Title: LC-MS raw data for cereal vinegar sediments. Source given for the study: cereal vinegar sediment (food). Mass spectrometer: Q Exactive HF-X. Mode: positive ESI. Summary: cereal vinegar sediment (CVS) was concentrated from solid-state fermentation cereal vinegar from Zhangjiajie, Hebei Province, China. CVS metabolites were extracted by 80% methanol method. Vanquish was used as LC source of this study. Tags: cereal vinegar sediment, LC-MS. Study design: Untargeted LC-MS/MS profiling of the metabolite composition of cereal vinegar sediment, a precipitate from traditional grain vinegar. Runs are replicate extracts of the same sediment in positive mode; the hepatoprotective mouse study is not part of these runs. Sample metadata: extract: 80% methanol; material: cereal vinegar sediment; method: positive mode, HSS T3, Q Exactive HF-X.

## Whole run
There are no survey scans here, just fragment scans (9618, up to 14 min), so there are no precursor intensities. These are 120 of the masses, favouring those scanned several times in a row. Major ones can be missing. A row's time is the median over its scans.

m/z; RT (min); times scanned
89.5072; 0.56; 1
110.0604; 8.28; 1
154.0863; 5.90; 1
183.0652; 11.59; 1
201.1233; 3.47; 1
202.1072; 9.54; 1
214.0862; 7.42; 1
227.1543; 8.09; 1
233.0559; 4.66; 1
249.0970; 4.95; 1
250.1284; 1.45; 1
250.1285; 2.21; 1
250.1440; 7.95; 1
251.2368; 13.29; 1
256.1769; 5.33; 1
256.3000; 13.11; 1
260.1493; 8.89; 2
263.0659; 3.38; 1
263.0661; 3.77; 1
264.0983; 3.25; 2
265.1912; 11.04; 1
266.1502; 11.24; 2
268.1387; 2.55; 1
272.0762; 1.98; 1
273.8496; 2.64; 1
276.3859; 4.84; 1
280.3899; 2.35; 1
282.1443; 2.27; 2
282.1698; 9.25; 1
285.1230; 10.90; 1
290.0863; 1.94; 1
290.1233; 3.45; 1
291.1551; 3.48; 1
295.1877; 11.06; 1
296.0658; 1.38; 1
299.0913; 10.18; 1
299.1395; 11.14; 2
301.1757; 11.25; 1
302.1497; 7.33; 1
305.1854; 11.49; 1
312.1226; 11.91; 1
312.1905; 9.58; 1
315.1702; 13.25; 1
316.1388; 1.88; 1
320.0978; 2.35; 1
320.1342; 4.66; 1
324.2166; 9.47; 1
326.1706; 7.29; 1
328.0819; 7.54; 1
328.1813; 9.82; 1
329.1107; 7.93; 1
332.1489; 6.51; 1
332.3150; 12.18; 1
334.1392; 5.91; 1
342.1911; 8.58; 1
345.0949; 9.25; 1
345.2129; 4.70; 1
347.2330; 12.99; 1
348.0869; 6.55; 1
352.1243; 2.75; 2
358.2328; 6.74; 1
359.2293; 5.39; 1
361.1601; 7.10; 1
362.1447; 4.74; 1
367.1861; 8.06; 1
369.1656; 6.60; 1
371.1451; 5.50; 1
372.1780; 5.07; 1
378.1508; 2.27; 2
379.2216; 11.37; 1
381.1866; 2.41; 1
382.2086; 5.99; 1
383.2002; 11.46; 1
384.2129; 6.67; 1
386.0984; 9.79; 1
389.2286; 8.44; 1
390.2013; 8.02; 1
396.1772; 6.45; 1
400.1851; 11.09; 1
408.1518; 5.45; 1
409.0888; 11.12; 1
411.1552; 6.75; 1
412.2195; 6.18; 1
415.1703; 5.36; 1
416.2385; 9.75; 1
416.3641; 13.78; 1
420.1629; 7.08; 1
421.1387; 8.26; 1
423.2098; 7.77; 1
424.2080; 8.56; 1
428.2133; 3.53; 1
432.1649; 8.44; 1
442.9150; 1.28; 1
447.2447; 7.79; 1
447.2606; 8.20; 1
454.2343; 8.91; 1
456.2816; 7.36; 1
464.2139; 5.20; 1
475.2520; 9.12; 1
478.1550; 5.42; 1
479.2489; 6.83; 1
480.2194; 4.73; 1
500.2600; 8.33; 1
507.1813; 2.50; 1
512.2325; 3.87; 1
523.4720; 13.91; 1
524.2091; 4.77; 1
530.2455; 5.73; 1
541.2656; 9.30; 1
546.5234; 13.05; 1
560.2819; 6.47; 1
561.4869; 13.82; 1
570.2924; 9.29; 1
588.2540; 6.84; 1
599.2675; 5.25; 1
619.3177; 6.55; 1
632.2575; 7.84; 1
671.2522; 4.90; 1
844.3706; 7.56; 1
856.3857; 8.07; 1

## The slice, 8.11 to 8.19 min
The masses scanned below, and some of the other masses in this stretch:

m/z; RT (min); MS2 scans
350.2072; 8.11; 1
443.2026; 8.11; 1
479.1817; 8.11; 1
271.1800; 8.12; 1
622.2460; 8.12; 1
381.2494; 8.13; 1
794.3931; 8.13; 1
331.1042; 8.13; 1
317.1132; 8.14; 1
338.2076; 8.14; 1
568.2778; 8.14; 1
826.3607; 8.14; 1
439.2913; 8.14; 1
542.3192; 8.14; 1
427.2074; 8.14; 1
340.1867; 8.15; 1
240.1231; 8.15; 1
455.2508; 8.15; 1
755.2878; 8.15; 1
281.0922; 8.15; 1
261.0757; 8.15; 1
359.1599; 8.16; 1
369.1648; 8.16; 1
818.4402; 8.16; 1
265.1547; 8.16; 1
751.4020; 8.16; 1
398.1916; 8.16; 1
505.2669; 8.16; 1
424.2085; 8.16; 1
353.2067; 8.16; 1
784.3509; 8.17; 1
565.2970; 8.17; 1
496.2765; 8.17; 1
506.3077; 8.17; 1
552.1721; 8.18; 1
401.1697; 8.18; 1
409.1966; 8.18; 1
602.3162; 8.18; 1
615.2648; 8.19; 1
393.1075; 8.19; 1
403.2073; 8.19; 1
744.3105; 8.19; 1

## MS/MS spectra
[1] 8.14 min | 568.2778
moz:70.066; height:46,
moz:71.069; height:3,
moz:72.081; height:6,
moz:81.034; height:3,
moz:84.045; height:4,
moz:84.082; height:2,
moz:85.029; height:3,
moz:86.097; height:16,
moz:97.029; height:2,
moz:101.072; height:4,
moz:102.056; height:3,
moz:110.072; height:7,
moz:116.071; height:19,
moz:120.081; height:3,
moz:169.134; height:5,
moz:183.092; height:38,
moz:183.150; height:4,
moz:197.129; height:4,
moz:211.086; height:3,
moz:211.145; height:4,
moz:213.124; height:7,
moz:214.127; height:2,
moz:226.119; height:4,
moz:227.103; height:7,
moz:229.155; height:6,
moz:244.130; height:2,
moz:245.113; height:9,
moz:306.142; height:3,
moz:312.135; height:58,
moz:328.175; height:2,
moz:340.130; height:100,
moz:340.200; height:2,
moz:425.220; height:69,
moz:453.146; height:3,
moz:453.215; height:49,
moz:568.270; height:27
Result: C29H38N5O7+; most likely C29H37N5O7 as [M+H]+. No structure assigned.
Peak assignments:
453.215 = C24H29N4O5+
425.220 = C23H29N4O4+
340.130 = C18H18N3O4+
312.135 = C17H18N3O3+
229.155 = C11H21N2O3+
227.103 = C10H15N2O4+
226.119 = C10H16N3O3+
213.124 = C10H17N2O3+
211.145 = C11H19N2O2+
183.150 = C10H19N2O+
183.092 = C12H11N2+
169.134 = C9H17N2O+
116.071 = C5H10NO2+
110.072 = C5H8N3+
101.072 = C4H9N2O+
86.097 = C5H12N+
84.045 = C4H6NO+
72.081 = C4H10N+
70.066 = C4H8N+

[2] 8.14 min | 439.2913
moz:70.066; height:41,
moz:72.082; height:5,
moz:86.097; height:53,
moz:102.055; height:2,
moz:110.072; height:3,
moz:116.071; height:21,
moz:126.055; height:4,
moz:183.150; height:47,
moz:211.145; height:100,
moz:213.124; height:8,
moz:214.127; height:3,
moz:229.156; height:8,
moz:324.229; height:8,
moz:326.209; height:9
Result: C22H39N4O5+; most likely C22H38N4O5 as [M+H]+. No structure assigned. Class: Polypeptides.
Structure candidates for C22H38N4O5 [M+H]+, most likely first:
CC(C)CC(N)C(=O)N1CCCC1C(=O)NC(CC(C)C)C(=O)N1CCCC1C(=O)O (in silico) 7%
CCC(C)C(N)C(=O)N1CCCC1C(=O)NC(CC(C)C)C(=O)N1CCCC1C(=O)O (in silico) 4%
CCC(C)C(NC(=O)C1CCCN1C(=O)C(N)CC(C)C)C(=O)N1CCCC1C(=O)O (in silico) 3%
something else 86%
Peak assignments:
326.209 = C16H28N3O4+
324.229 = C17H30N3O3+
229.156 = C11H21N2O3+
213.124 = C10H17N2O3+
211.145 = C11H19N2O2+
183.150 = C10H19N2O+
116.071 = C5H10NO2+
86.097 = C5H12N+
72.082 = C4H10N+
70.066 = C4H8N+

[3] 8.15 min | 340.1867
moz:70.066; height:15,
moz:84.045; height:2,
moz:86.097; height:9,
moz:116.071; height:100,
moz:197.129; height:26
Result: Ion formula C16H26N3O5+; adduct and structure open.
Peak assignments:
197.129 = C10H17N2O2+
116.071 = C5H10NO2+
86.097 = C5H12N+
70.066 = C4H8N+

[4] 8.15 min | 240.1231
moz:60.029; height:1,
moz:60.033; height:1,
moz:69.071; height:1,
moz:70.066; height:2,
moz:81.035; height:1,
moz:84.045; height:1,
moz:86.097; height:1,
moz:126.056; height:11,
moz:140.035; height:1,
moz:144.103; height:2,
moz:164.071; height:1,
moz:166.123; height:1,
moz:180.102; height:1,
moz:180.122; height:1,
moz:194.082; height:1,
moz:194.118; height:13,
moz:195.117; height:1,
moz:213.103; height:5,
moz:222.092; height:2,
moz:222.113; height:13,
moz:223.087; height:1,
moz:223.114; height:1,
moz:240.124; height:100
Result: C12H18NO4+; most likely C12H17NO4 as [M+H]+. No structure assigned.
Peak assignments:
240.124 = precursor
222.113 = C12H16NO3+
194.118 = C11H16NO2+
194.082 = C10H12NO3+
180.102 = C10H14NO2+
166.123 = C10H16NO+
164.071 = C9H10NO2+
144.103 = C7H14NO2+
140.035 = C6H6NO3+
126.056 = C6H8NO2+
86.097 = C5H12N+
84.045 = C4H6NO+
70.066 = C4H8N+
69.071 = C5H9+

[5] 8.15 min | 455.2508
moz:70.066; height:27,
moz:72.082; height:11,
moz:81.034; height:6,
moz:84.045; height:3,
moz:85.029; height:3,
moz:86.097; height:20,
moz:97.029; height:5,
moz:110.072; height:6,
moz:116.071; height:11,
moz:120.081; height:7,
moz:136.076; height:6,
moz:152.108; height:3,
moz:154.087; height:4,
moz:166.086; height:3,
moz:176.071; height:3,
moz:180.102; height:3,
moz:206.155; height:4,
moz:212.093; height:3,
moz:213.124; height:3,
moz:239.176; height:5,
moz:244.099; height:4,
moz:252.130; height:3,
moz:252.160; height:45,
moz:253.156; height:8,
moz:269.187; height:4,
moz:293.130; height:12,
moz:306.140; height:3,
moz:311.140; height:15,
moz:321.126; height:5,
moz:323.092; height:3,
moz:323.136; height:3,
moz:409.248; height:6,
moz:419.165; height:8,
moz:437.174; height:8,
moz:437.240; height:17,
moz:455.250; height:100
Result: Ion formula probably C21H35N4O7+.
Peak assignments:
455.250 = precursor
409.248 = C20H33N4O5+
323.136 = C14H19N4O5+
311.140 = C18H19N2O3+
293.130 = C18H17N2O2+
269.187 = C14H25N2O3+
253.156 = C13H21N2O3+
252.160 = C14H22NO3+
239.176 = C13H23N2O2+
213.124 = C10H17N2O3+
212.093 = C10H14NO4+
206.155 = C13H20NO+
180.102 = C10H14NO2+
176.071 = C10H10NO2+
166.086 = C9H12NO2+
154.087 = C8H12NO2+
152.108 = C9H14NO+
136.076 = C8H10NO+
120.081 = C8H10N+
116.071 = C5H10NO2+
110.072 = C5H8N3+
97.029 = C5H5O2+
86.097 = C5H12N+
85.029 = C4H5O2+
84.045 = C4H6NO+
81.034 = C5H5O+
72.082 = C4H10N+
70.066 = C4H8N+

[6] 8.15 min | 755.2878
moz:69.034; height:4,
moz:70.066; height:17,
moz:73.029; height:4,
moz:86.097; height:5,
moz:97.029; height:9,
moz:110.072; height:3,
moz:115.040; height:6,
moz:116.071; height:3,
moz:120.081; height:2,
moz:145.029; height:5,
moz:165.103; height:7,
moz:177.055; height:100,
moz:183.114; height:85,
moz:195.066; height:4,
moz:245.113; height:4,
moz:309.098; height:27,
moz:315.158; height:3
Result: Small ions: 165.103 C9H13N2O+, 115.040 C5H7O3+, 97.029 C5H5O2+, 70.066 C4H8N+. No confident formula. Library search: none.

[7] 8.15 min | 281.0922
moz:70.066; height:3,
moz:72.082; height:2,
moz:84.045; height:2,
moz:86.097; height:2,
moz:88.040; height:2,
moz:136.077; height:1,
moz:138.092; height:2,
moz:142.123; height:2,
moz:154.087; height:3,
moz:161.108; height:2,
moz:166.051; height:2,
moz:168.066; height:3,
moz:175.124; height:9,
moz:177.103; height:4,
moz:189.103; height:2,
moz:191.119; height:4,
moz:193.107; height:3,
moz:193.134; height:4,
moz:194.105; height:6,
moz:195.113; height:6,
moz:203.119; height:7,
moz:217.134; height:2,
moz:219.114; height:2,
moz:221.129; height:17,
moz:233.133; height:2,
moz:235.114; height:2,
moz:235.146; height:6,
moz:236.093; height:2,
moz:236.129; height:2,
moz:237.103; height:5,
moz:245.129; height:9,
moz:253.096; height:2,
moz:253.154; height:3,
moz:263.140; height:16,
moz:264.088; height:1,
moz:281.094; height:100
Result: Precursor loses CO2 to 237.103. Small ions: 154.087 C8H12NO2+, 142.123 C8H16NO+, 138.092 C8H12NO+, 136.077 C8H10NO+, 88.040 C3H6NO2+, 86.097 C5H12N+, 84.045 C4H6NO+, 72.082 C4H10N+, 70.066 C4H8N+. No confident formula. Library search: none.

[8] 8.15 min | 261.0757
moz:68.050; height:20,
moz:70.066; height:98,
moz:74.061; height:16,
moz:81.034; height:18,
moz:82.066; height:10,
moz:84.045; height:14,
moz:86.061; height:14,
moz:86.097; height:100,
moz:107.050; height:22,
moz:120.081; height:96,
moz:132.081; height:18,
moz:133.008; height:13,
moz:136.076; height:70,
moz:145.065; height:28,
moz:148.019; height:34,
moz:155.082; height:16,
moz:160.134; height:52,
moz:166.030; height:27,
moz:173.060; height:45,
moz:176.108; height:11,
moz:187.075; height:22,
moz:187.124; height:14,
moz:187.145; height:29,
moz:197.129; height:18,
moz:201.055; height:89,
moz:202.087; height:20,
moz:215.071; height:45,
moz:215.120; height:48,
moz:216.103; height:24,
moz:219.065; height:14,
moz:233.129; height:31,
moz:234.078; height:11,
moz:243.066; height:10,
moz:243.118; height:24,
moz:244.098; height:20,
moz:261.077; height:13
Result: Precursor loses H2O to 243.066, CH2O2 to 215.071, C2H4O2 to 201.055. Small ions: 155.082 C7H11N2O2+, 107.050 C7H7O+, 86.097 C5H12N+, 86.061 C4H8NO+, 84.045 C4H6NO+, 82.066 C5H8N+, 81.034 C5H5O+, 74.061 C3H8NO+, 70.066 C4H8N+, 68.050 C4H6N+. No confident formula. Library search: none.

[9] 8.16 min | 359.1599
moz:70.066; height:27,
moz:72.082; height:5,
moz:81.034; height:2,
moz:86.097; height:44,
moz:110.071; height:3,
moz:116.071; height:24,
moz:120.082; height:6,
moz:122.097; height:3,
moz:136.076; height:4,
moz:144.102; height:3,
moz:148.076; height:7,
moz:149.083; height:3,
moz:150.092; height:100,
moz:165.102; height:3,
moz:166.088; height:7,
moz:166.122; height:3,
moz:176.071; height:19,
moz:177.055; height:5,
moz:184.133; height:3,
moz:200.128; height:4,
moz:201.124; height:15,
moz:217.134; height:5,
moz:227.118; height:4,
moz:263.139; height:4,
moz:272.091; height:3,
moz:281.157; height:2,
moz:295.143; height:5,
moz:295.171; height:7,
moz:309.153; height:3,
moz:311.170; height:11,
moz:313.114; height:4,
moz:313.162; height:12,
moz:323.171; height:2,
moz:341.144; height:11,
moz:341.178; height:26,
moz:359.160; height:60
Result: Ion formula C19H23N2O5+; adduct and structure open. This ion alone may not settle the call.
Peak assignments:
359.160 = precursor
217.134 = C13H17N2O+
201.124 = C9H17N2O3+
200.128 = C10H18NO3+
177.055 = C10H9O3+
176.071 = C10H10NO2+
166.088 = C9H12NO2+
150.092 = C9H12NO+
148.076 = C9H10NO+
120.082 = C8H10N+
116.071 = C5H10NO2+
86.097 = C5H12N+
72.082 = C4H10N+
70.066 = C4H8N+

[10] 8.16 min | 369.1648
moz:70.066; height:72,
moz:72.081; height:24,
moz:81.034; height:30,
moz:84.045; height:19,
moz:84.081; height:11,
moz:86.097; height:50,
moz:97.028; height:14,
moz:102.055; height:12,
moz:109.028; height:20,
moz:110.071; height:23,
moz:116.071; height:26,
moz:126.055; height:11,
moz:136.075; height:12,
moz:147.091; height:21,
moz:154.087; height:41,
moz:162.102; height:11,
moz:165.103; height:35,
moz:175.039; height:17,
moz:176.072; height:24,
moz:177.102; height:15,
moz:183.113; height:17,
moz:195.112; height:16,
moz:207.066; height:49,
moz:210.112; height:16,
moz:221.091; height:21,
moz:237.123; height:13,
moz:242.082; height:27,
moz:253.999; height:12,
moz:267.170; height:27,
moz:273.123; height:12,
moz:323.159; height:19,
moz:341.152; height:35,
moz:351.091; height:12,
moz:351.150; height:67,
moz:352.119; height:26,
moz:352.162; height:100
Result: Ion formula probably C17H25N2O7+. This ion alone may not settle the call.
Peak assignments:
242.082 = C14H12NO3+
207.066 = C11H11O4+
176.072 = C10H10NO2+
165.103 = C9H13N2O+
154.087 = C8H12NO2+
126.055 = C6H8NO2+
116.071 = C5H10NO2+
109.028 = C6H5O2+
102.055 = C4H8NO2+
97.028 = C5H5O2+
86.097 = C5H12N+
84.081 = C5H10N+
84.045 = C4H6NO+
81.034 = C5H5O+
72.081 = C4H10N+
70.066 = C4H8N+

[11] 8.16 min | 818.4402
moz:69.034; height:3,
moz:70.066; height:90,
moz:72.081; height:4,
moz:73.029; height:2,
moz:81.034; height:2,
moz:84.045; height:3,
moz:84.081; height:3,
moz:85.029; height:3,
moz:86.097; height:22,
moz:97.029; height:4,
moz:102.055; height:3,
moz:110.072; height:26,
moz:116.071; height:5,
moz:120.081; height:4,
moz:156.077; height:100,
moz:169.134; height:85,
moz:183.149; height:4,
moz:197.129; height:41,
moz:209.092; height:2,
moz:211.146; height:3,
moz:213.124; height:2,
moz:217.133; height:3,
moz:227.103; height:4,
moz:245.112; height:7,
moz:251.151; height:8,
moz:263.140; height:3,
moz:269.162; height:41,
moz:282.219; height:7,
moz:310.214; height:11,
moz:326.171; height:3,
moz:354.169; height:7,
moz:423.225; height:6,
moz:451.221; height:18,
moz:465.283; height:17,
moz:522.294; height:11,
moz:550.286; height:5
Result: Small ions: 169.134 C9H17N2O+, 156.077 C6H10N3O2+, 116.071 C5H10NO2+, 110.072 C5H8N3+, 86.097 C5H12N+, 70.066 C4H8N+. No confident formula. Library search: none.

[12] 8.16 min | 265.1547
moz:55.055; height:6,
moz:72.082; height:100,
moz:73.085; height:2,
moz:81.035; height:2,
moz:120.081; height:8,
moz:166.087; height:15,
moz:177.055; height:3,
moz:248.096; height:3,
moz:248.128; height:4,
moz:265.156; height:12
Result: Ion formula C14H21N2O3+; adduct and structure open. Class: Carboxylic acids and derivatives.
Peak assignments:
265.156 = precursor
166.087 = C9H12NO2+
120.081 = C8H10N+
72.082 = C4H10N+
55.055 = C4H7+

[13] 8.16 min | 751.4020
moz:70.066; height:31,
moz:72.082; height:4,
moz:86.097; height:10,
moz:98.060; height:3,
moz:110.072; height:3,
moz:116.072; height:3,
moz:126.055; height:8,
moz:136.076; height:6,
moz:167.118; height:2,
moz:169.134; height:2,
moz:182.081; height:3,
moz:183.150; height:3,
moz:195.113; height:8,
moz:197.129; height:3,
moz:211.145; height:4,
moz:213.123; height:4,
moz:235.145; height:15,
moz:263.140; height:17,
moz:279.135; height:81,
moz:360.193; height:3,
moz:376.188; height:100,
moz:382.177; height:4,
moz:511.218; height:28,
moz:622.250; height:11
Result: C39H55N6O9+; most likely C39H54N6O9 as [M+H]+. No structure assigned. Class: Polypeptides.
Structure candidates for C39H54N6O9 [M+H]+, most likely first:
CCC(C)C(NC(=O)C(NC(=O)C(N)Cc1ccc(O)cc1)C(C)C)C(=O)N1CCCC1C(=O)N1CCCC1C(=O)NC(Cc1ccc(O)cc1)C(=O)O (in silico) 7%
CC(C)CC(NC(=O)C(NC(=O)C(N)Cc1ccc(O)cc1)C(C)C)C(=O)N1CCCC1C(=O)N1CCCC1C(=O)NC(Cc1ccc(O)cc1)C(=O)O (in silico) 6%
something else 87%
Peak assignments:
511.218 = C21H31N6O9+
382.177 = C21H24N3O4+
376.188 = C19H26N3O5+
279.135 = C14H19N2O4+
263.140 = C14H19N2O3+
235.145 = C13H19N2O2+
195.113 = C10H15N2O2+
136.076 = C8H10NO+
126.055 = C6H8NO2+
86.097 = C5H12N+
72.082 = C4H10N+
70.066 = C4H8N+

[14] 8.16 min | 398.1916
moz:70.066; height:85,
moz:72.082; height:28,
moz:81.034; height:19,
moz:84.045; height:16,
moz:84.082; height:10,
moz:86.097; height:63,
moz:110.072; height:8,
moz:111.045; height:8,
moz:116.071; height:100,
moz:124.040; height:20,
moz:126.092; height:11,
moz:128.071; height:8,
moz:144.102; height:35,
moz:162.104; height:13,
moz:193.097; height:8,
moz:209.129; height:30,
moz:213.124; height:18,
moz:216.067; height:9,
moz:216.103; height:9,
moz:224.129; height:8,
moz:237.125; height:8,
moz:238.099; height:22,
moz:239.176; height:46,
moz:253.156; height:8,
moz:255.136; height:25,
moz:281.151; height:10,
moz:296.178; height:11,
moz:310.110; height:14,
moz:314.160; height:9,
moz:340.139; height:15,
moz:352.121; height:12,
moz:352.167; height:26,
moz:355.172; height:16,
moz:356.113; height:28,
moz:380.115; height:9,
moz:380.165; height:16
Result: C18H28N3O7+; most likely C18H27N3O7 as [M+H]+. No structure assigned.
Peak assignments:
314.160 = C15H24NO6+
281.151 = C14H21N2O4+
253.156 = C13H21N2O3+
239.176 = C13H23N2O2+
237.125 = C12H17N2O3+
224.129 = C12H18NO3+
216.103 = C13H14NO2+
216.067 = C12H10NO3+
213.124 = C10H17N2O3+
209.129 = C11H17N2O2+
193.097 = C10H13N2O2+
162.104 = C9H12N3+
144.102 = C7H14NO2+
128.071 = C6H10NO2+
126.092 = C7H12NO+
124.040 = C6H6NO2+
116.071 = C5H10NO2+
111.045 = C6H7O2+
110.072 = C5H8N3+
86.097 = C5H12N+
84.082 = C5H10N+
84.045 = C4H6NO+
81.034 = C5H5O+
72.082 = C4H10N+
70.066 = C4H8N+

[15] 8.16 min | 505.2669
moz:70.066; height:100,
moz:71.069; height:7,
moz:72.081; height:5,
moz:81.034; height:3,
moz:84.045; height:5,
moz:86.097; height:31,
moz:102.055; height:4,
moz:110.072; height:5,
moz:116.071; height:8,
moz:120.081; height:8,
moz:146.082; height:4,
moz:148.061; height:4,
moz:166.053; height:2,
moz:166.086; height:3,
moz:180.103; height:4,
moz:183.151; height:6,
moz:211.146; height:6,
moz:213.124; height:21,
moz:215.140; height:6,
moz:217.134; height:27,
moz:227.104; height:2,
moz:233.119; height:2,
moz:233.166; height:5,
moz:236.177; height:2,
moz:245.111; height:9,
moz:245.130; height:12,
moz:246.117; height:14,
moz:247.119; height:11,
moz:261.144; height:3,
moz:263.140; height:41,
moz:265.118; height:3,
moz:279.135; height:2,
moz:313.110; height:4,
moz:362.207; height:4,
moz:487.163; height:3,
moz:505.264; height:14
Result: Small ions: 120.081 C8H10N+, 116.071 C5H10NO2+, 86.097 C5H12N+, 84.045 C4H6NO+, 70.066 C4H8N+. Ranked ion formulas (unconfirmed): C23H42N2O8P+ 0.12. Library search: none.

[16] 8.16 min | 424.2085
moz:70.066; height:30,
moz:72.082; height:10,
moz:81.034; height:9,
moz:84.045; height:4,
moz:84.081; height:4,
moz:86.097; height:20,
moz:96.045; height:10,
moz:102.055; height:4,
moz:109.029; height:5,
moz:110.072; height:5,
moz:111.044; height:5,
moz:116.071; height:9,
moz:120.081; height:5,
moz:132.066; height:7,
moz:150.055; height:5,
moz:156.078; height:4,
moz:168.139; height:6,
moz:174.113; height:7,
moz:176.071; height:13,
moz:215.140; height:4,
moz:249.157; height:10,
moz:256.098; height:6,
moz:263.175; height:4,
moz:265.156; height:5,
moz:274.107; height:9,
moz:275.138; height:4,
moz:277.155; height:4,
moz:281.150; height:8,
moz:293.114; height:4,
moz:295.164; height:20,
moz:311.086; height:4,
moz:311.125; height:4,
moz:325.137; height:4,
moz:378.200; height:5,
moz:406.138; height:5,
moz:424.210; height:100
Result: Ion formula probably C20H30N3O7+. This scan alone may not settle the call.
Peak assignments:
424.210 = precursor
311.125 = C14H19N2O6+
293.114 = C14H17N2O5+
281.150 = C14H21N2O4+
274.107 = C12H18O7+•
265.156 = C14H21N2O3+
215.140 = C10H19N2O3+
176.071 = C10H10NO2+
174.113 = C8H16NO3+
168.139 = C10H18NO+
156.078 = C6H10N3O2+
150.055 = C8H8NO2+
132.066 = C5H10NO3+
120.081 = C8H10N+
116.071 = C5H10NO2+
111.044 = C6H7O2+
110.072 = C5H8N3+
109.029 = C6H5O2+
102.055 = C4H8NO2+
96.045 = C5H6NO+
86.097 = C5H12N+
84.081 = C5H10N+
84.045 = C4H6NO+
81.034 = C5H5O+
72.082 = C4H10N+
70.066 = C4H8N+

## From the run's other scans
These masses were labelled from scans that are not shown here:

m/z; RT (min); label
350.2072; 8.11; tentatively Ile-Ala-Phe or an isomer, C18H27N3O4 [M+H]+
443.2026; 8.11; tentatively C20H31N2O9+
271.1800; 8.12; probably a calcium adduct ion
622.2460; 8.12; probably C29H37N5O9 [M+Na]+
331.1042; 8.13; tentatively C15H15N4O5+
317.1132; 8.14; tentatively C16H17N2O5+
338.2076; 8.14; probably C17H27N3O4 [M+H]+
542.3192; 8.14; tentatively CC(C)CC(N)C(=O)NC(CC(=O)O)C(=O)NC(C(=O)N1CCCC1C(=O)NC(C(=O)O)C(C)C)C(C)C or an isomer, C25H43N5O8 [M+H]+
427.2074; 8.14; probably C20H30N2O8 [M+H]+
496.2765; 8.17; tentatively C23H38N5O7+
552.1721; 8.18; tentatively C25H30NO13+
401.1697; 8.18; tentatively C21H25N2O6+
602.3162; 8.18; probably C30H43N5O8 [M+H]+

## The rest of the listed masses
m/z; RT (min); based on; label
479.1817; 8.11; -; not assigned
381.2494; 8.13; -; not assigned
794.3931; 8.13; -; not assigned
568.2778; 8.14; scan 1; probably C29H37N5O7 [M+H]+
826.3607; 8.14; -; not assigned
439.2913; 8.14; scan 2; probably C22H38N4O5 [M+H]+
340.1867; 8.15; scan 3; C16H26N3O5+
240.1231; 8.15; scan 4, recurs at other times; probably C12H17NO4 [M+H]+ (perhaps background, or a peak's tail)
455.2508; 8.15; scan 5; tentatively C21H35N4O7+
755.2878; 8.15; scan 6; not assigned
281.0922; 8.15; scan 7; not assigned
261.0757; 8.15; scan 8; not assigned
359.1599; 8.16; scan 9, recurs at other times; probably C19H23N2O5+ (perhaps background, or a peak's tail)
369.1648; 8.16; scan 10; tentatively C17H25N2O7+
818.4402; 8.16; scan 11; not assigned
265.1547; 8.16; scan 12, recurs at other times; C14H21N2O3+ (perhaps background, or a peak's tail)
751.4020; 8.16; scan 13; probably C39H54N6O9 [M+H]+
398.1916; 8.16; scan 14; probably C18H27N3O7 [M+H]+
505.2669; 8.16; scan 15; not assigned
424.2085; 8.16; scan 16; tentatively C20H30N3O7+
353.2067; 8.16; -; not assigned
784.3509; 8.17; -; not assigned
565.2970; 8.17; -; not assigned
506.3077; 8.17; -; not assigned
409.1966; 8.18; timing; probably [M+H-H2O]+ of the molecule that gives 427.2074 (C20H30N2O8)
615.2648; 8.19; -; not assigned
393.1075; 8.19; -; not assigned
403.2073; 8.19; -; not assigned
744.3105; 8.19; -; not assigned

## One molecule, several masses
- At 8.14 min, 2 masses probably come from one molecule, C20H30N2O8: 427.2074 [M+H]+ and 409.1966 [M+H-H2O]+.